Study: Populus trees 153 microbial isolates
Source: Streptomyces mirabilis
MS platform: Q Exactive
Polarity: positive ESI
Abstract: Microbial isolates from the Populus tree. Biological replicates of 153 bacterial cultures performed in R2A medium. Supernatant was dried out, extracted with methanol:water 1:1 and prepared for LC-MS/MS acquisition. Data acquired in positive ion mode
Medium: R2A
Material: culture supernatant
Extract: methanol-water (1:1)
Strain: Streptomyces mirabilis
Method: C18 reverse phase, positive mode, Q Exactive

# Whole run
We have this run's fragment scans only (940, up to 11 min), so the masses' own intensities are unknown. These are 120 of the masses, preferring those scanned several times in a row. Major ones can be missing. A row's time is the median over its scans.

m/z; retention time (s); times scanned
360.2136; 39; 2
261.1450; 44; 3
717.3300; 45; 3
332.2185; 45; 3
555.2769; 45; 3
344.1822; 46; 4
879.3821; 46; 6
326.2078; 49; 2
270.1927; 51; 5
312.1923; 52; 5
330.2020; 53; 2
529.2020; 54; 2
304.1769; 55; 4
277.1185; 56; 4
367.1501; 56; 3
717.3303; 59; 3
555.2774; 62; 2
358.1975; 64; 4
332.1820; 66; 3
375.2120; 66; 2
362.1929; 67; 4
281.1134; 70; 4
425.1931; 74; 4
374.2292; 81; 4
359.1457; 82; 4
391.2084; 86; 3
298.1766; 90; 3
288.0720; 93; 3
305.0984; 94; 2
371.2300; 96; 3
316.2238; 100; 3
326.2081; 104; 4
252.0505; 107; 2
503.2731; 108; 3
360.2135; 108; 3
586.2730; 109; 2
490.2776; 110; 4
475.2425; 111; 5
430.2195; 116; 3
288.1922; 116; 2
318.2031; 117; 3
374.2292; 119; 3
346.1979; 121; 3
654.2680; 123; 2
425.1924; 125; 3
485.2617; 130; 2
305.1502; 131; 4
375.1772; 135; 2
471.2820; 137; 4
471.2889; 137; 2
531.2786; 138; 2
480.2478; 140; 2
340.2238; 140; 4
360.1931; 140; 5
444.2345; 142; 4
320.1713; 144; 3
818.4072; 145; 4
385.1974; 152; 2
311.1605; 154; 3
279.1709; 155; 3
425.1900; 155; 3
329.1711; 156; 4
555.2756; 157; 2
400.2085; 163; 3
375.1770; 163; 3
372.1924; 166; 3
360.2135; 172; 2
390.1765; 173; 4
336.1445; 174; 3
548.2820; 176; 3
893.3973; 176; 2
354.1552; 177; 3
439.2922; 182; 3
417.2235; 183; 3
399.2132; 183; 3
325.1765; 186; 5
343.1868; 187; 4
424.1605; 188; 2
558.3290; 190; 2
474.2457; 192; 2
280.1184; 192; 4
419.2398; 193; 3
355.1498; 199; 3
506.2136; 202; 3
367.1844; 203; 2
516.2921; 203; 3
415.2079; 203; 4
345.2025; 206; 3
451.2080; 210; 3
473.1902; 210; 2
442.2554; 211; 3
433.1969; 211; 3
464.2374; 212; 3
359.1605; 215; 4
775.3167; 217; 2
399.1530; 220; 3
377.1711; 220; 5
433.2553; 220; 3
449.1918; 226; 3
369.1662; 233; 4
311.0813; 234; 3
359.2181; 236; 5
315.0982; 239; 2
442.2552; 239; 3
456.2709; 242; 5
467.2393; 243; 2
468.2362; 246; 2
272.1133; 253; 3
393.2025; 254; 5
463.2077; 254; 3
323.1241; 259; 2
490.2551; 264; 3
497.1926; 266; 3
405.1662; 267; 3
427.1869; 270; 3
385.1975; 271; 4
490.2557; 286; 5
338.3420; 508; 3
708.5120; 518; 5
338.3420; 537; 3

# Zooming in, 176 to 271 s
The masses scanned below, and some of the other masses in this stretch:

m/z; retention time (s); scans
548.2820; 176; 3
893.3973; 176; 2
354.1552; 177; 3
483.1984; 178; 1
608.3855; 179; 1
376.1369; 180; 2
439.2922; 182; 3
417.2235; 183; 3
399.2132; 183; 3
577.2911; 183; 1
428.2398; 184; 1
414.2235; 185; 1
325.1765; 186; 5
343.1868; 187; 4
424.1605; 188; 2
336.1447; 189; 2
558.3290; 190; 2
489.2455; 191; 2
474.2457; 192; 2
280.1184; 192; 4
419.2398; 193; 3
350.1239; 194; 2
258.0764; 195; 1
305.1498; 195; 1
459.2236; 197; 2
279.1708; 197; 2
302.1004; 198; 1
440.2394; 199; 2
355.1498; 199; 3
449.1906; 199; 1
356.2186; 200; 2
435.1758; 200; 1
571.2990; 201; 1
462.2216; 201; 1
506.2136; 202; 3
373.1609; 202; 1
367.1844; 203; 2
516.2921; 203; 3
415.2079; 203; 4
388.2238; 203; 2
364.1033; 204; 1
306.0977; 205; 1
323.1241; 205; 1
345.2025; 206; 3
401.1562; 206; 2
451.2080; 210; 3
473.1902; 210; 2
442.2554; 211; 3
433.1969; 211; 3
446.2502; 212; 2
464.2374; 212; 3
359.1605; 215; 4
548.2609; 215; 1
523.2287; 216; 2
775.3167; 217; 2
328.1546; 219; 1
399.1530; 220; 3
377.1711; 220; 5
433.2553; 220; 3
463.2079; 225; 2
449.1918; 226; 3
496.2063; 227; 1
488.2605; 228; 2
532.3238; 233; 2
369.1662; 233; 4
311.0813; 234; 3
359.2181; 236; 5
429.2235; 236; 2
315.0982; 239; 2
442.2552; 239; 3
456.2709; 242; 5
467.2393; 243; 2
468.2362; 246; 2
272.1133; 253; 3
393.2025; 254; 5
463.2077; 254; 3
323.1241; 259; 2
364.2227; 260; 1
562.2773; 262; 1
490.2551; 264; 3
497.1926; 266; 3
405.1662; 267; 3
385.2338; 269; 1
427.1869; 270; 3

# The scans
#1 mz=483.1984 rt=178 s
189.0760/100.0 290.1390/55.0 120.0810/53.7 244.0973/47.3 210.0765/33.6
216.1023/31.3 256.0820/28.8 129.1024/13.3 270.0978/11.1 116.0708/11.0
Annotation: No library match. Tentative formulas, best first: C22H31N2O10+ 0.19. Low-mass fragments fit 129.1024 C6H13N2O+, 116.0708 C5H10NO2+.

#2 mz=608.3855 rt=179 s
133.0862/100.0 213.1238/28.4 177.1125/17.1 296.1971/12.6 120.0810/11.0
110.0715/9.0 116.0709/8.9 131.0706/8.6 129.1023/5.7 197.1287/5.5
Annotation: Best structure, with high confidence: HO-PEG13-OH, OCCOCCOCCOCCOCCOCCOCCOCCOCCOCCOCCOCCOCCO (C26H54O14, [M+NH4]+). Class: Organooxygen compounds.
Chance of each structure for C26H54O14 [M+NH4]+: 0.92 HO-PEG13-OH, OCCOCCOCCOCCOCCOCCOCCOCCOCCOCCOCCOCCOCCO; 0.08 other

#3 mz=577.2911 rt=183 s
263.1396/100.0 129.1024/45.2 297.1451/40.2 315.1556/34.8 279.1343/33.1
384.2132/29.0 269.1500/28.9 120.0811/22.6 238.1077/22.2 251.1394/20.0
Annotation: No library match. No confident formula. Low-mass fragments fit 129.1024 C6H13N2O+.

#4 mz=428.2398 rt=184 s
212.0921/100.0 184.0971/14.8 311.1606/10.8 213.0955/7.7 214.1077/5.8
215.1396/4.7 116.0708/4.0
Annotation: Likely formula C20H33N3O7 ([M+H]+, ion C20H34N3O7+).

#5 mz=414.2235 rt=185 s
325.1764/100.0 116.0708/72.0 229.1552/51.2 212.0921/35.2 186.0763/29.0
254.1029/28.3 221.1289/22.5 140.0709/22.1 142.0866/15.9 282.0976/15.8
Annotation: Likely formula C19H31N3O7 ([M+H]+, ion C19H32N3O7+).

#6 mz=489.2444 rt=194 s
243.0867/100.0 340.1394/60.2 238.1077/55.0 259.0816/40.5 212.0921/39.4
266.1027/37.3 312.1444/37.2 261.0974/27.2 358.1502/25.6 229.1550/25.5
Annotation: Likely formula C22H36N2O10 ([M+H]+, ion C22H37N2O10+). Class: Carboxylic acids and derivatives.

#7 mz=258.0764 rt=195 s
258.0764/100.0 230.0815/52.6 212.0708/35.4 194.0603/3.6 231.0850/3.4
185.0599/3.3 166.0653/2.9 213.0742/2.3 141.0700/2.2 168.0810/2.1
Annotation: Likely formula C14H11NO4 ([M+H]+, ion C14H12NO4+).

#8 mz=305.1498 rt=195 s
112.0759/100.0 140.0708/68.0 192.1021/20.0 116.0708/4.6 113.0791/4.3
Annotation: Likely formula C16H20N2O4 ([M+H]+, ion C16H21N2O4+). Class: Carboxylic acids and derivatives.
Chance of each structure for C16H20N2O4 [M+H]+: 0.28 CC(=O)N1CCCC1C(=O)NC(Cc1ccccc1)C(=O)O; 0.06 CC(=O)NC(Cc1ccccc1)C(=O)N1CCCC1C(=O)O; 0.66 other

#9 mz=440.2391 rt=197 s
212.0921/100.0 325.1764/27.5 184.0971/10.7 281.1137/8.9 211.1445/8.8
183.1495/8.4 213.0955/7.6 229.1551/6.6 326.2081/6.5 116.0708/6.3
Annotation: Likely formula C21H33N3O7 ([M+H]+, ion C21H34N3O7+).

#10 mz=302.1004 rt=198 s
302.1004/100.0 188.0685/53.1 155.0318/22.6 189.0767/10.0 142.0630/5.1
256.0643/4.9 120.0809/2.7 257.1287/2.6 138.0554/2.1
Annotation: Likely formula C14H17NO5 ([M+Na]+, ion C14H17NNaO5+). Class: Carboxylic acids and derivatives.
Chance of each structure for C14H17NO5 [M+Na]+: 0.18 5-[[(1S)-1-carboxy-2-phenylethyl]amino]-5-oxopentanoic acid, O=C(O)CCCC(=O)NC(Cc1ccccc1)C(=O)O; 0.82 other

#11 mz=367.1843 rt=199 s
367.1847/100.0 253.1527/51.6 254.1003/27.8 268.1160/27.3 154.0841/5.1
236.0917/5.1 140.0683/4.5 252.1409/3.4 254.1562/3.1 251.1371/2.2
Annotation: Likely formula C16H28N2O6 ([M+Na]+, ion C16H28N2NaO6+). Class: Carboxylic acids and derivatives.
Chance of each structure for C16H28N2O6 [M+Na]+: 0.07 CC(C)CC(NC(=O)CCCC(=O)O)C(=O)NC(C(=O)O)C(C)C (in silico); 0.03 CC(C)CC(NC(=O)C(NC(=O)CCCC(=O)O)C(C)C)C(=O)O (in silico); 0.90 other

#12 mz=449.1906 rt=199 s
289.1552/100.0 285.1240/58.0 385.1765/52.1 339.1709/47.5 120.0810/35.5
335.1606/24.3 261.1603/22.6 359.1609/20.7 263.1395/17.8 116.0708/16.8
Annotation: Likely formula C22H28N2O8 ([M+H]+, ion C22H29N2O8+). Class: Carboxylic acids and derivatives.

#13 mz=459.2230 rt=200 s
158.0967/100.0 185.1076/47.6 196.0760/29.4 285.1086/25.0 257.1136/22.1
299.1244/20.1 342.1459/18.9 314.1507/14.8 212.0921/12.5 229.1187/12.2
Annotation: Likely formula C23H30N4O6 ([M+H]+, ion C23H31N4O6+). Class: Carboxylic acids and derivatives.

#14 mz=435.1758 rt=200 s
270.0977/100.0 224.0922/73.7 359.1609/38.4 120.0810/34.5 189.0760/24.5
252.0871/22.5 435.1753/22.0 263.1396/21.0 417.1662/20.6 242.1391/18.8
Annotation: Likely formula C21H26N2O8 ([M+H]+, ion C21H27N2O8+). Class: Carboxylic acids and derivatives.

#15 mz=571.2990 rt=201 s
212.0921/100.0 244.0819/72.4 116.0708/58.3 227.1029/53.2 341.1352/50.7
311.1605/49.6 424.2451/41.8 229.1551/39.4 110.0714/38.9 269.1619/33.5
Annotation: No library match. No confident formula. Low-mass fragments fit 116.0708 C5H10NO2+, 110.0714 C5H8N3+.

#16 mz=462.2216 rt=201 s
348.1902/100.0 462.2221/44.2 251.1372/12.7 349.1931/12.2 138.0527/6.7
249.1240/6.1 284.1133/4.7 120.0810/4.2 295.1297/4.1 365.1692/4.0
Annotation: Comes out with scan 9, and the two masses fit one molecule, C21H33N3O7, as [M+H]+ there and [M+Na]+ here. The ion is then C21H33N3NaO7+.

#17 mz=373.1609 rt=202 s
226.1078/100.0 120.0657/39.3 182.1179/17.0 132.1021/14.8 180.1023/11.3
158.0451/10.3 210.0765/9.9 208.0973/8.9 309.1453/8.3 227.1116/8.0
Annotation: Likely formula C16H24N2O8 ([M+H]+, ion C16H25N2O8+). Class: Carboxylic acids and derivatives.

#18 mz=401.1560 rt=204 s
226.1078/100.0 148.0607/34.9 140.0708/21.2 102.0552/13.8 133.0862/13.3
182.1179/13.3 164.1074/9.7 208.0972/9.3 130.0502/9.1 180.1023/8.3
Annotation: Likely formula C17H24N2O9 ([M+H]+, ion C17H25N2O9+).

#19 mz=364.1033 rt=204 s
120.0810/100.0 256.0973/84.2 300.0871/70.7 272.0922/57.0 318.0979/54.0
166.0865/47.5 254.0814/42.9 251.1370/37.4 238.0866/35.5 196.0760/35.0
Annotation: Ion formula C17H18NO8+; adduct and structure open. Class: Carboxylic acids and derivatives.

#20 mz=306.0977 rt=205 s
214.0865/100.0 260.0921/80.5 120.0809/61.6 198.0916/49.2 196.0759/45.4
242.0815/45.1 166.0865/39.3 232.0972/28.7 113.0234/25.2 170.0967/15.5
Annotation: Ion formula C15H16NO6+; adduct and structure open. Class: Carboxylic acids and derivatives.

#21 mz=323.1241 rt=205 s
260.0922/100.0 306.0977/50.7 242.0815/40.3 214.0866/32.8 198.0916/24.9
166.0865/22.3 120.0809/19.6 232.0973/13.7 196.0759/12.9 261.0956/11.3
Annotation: Ion formula C15H19N2O6+; adduct and structure open. Class: Carboxylic acids and derivatives.

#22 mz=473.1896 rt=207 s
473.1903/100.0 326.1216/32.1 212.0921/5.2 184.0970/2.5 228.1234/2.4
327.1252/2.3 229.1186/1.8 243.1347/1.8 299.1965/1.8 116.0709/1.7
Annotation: Likely formula C22H30N2O8 ([M+Na]+, ion C22H30N2NaO8+). Class: Carboxylic acids and derivatives. Another ion of the same compound would help confirm this.

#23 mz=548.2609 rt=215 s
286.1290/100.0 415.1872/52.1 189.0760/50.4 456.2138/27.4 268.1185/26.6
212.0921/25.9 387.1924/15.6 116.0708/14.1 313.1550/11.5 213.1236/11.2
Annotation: Likely formula C27H37N3O9 ([M+H]+, ion C27H38N3O9+).

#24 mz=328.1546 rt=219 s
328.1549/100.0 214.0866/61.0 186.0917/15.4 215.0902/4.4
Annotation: Likely formula C19H21NO4 ([M+H]+, ion C19H22NO4+).

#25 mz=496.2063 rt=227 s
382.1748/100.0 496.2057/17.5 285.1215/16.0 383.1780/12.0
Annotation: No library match. Tentative formulas, best first: C24H31N3NaO7+ 0.09.

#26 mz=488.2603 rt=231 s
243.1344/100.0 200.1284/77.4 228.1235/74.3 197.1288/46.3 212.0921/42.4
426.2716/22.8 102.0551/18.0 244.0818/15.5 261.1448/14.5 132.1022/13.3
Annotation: Likely formula C22H37N3O9 ([M+H]+, ion C22H38N3O9+). This scan alone may not settle the call.

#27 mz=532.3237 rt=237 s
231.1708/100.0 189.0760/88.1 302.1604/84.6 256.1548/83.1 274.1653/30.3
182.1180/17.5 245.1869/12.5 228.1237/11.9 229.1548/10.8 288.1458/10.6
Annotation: Likely formula C25H45N3O9 ([M+H]+, ion C25H46N3O9+). Class: Carboxylic acids and derivatives.

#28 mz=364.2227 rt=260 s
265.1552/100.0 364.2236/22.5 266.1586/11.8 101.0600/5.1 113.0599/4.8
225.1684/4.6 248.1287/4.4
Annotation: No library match. Tentative formulas, best first: C19H30N3O4+ 0.84. If right, neutral C19H29N3O4, [M+H]+. Low-mass fragments fit 101.0600 C5H9O2+.

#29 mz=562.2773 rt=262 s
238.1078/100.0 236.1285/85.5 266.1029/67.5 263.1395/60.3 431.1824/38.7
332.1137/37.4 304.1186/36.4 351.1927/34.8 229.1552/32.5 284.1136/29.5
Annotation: Tentative composition C28H40N3O9+.

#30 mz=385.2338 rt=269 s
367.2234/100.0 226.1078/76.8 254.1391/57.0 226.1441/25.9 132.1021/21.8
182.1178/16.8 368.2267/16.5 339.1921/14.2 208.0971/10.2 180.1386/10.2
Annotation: Likely formula C19H32N2O6 ([M+H]+, ion C19H33N2O6+). Class: Carboxylic acids and derivatives.

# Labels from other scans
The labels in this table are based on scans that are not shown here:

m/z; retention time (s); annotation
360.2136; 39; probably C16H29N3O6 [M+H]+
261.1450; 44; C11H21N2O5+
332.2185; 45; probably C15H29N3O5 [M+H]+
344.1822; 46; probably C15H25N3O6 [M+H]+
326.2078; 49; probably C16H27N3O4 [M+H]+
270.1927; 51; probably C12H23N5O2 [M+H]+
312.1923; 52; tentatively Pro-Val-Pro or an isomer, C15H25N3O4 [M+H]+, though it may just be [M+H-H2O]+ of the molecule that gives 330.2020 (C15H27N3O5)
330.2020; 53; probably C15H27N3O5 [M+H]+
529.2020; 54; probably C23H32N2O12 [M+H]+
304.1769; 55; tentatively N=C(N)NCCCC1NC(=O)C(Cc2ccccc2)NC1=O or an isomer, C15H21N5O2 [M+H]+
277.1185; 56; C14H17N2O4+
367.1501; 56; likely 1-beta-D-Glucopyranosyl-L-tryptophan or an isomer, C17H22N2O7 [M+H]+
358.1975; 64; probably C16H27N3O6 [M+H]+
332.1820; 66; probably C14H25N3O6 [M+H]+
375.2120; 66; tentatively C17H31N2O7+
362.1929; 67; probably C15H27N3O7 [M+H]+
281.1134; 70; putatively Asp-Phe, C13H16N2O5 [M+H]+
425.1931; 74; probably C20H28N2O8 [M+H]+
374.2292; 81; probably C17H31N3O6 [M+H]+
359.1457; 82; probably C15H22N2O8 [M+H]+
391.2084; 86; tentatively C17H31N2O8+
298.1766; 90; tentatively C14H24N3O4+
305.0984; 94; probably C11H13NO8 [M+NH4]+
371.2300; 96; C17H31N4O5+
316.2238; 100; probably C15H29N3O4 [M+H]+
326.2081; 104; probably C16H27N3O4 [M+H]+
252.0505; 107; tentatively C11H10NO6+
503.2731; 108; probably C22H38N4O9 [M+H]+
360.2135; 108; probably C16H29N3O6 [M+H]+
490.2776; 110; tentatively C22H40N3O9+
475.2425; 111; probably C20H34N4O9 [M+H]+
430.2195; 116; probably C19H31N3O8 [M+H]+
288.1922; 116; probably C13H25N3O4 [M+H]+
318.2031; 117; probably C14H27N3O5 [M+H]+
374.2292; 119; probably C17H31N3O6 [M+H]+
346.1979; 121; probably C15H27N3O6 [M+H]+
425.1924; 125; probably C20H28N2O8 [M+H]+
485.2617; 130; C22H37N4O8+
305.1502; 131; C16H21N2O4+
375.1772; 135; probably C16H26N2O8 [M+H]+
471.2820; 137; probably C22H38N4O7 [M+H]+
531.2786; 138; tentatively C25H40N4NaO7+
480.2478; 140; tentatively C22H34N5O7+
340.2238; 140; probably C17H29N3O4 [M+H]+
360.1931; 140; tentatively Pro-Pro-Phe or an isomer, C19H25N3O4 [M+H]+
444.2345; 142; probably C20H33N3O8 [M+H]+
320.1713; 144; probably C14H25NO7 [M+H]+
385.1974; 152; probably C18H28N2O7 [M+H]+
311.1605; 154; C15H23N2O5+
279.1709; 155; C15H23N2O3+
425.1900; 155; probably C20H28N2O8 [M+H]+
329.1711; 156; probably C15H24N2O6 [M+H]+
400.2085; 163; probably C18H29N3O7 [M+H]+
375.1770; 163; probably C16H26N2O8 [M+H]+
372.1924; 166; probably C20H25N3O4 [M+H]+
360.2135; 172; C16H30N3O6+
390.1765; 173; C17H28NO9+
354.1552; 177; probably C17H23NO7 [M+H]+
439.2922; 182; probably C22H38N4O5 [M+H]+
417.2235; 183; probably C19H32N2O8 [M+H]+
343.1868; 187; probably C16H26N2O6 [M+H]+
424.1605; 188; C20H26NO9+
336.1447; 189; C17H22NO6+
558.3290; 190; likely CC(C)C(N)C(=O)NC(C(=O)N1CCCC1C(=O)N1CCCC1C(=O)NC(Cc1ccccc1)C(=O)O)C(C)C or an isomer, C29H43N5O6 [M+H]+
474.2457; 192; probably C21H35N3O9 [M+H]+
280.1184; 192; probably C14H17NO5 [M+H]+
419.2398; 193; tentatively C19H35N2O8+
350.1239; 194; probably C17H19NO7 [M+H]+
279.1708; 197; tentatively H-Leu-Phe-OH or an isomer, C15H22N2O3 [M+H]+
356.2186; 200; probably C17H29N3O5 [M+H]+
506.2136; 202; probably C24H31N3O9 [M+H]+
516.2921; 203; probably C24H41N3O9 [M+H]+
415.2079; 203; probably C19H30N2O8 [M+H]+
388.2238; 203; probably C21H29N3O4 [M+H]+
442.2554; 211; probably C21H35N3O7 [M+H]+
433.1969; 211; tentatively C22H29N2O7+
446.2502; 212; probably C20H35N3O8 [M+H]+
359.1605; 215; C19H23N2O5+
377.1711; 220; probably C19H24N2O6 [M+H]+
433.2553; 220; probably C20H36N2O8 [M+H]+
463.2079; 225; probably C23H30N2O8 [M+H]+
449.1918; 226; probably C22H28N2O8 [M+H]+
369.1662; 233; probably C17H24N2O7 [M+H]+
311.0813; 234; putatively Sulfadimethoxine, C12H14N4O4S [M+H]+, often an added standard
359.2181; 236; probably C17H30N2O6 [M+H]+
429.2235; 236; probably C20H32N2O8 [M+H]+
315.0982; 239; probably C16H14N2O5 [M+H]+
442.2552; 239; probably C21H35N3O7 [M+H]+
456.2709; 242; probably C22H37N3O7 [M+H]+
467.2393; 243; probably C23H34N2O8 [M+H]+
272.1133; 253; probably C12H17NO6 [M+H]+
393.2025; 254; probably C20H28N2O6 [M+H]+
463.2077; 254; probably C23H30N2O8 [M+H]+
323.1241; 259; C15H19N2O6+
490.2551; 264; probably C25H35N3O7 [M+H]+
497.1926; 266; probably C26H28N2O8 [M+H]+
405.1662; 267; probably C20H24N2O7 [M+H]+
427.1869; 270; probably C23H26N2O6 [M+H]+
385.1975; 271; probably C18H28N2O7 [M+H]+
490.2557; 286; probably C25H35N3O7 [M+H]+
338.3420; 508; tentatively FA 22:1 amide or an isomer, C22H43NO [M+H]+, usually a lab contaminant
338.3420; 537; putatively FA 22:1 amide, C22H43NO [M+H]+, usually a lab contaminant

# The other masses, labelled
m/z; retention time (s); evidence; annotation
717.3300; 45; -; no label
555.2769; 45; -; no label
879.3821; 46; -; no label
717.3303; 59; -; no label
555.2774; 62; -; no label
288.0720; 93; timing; probably [M+H]+ of the molecule that gives 305.0984 (C11H13NO8)
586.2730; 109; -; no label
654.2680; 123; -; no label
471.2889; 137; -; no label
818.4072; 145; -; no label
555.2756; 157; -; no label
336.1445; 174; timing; probably [M+H-H2O]+ of the molecule that gives 354.1552 (C17H23NO7)
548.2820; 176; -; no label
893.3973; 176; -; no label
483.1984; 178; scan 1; no label
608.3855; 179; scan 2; HO-PEG13-OH, C26H54O14 [M+NH4]+, usually a lab contaminant
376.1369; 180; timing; probably [M+Na]+ of the molecule that gives 354.1552 (C17H23NO7)
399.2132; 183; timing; probably [M+H-H2O]+ of the molecule that gives 417.2235 (C19H32N2O8)
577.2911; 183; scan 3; no label
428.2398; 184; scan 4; probably C20H33N3O7 [M+H]+
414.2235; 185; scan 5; probably C19H31N3O7 [M+H]+
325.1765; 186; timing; probably [M+H-H2O]+ of the molecule that gives 343.1868 (C16H26N2O6)
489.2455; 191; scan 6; probably C22H36N2O10 [M+H]+
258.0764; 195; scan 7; probably C14H11NO4 [M+H]+
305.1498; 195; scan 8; probably C16H20N2O4 [M+H]+
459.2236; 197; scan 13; probably C23H30N4O6 [M+H]+
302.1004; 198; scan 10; probably C14H17NO5 [M+Na]+
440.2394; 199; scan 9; probably C21H33N3O7 [M+H]+
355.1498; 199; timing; probably [M+H-H2O]+ of the molecule that gives 373.1609 (C16H24N2O8)
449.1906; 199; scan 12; probably C22H28N2O8 [M+H]+
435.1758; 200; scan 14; probably C21H26N2O8 [M+H]+
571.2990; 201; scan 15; no label
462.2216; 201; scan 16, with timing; probably [M+Na]+ of the molecule that gives 440.2394 (C21H33N3O7)
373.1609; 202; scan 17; probably C16H24N2O8 [M+H]+
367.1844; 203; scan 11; probably C16H28N2O6 [M+Na]+
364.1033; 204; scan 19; C17H18NO8+
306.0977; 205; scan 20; C15H16NO6+
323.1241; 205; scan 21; C15H19N2O6+
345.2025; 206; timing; probably [M+H]+ of the molecule that gives 367.1844 (C16H28N2O6)
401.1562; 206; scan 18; probably C17H24N2O9 [M+H]+
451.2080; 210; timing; probably [M+H]+ of the molecule that gives 473.1902 (C22H30N2O8)
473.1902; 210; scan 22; probably C22H30N2O8 [M+Na]+
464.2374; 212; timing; probably [M+Na]+ of the molecule that gives 442.2554 (C21H35N3O7)
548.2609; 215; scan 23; probably C27H37N3O9 [M+H]+
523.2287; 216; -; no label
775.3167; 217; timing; probably [2M+Na]+ of the molecule that gives 377.1711 (C19H24N2O6)
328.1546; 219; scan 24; probably C19H21NO4 [M+H]+
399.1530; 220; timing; probably [M+Na]+ of the molecule that gives 377.1711 (C19H24N2O6)
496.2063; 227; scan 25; no label
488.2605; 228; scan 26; probably C22H37N3O9 [M+H]+
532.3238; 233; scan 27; probably C25H45N3O9 [M+H]+
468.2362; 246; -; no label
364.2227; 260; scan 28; no label
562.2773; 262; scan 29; tentatively C28H40N3O9+
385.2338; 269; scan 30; probably C19H32N2O6 [M+H]+
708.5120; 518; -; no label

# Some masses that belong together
- At 94 s, 2 masses probably come from one molecule, C11H13NO8: 305.0984 [M+NH4]+ and 288.0720 [M+H]+.
- At 177 s, 3 masses probably come from one molecule, C17H23NO7: 354.1552 [M+H]+, 376.1369 [M+Na]+ and 336.1445 [M+H-H2O]+.
- At 183 s, 2 masses probably come from one molecule, C19H32N2O8: 417.2235 [M+H]+ and 399.2132 [M+H-H2O]+.
- At 187 s, 2 masses probably come from one molecule, C16H26N2O6: 343.1868 [M+H]+ and 325.1765 [M+H-H2O]+.
- At 199 s, 2 masses probably come from one molecule, C21H33N3O7: 440.2394 [M+H]+ and 462.2216 [M+Na]+.
- At 202 s, 2 masses probably come from one molecule, C16H24N2O8: 373.1609 [M+H]+ and 355.1498 [M+H-H2O]+.
- At 203 s, 2 masses probably come from one molecule, C16H28N2O6: 367.1844 [M+Na]+ and 345.2025 [M+H]+.
- At 210 s, 2 masses probably come from one molecule, C22H30N2O8: 473.1902 [M+Na]+ and 451.2080 [M+H]+.
- At 211 s, 2 masses probably come from one molecule, C21H35N3O7: 442.2554 [M+H]+ and 464.2374 [M+Na]+.
- At 220 s, 3 masses probably come from one molecule, C19H24N2O6: 377.1711 [M+H]+, 399.1530 [M+Na]+ and 775.3167 [2M+Na]+.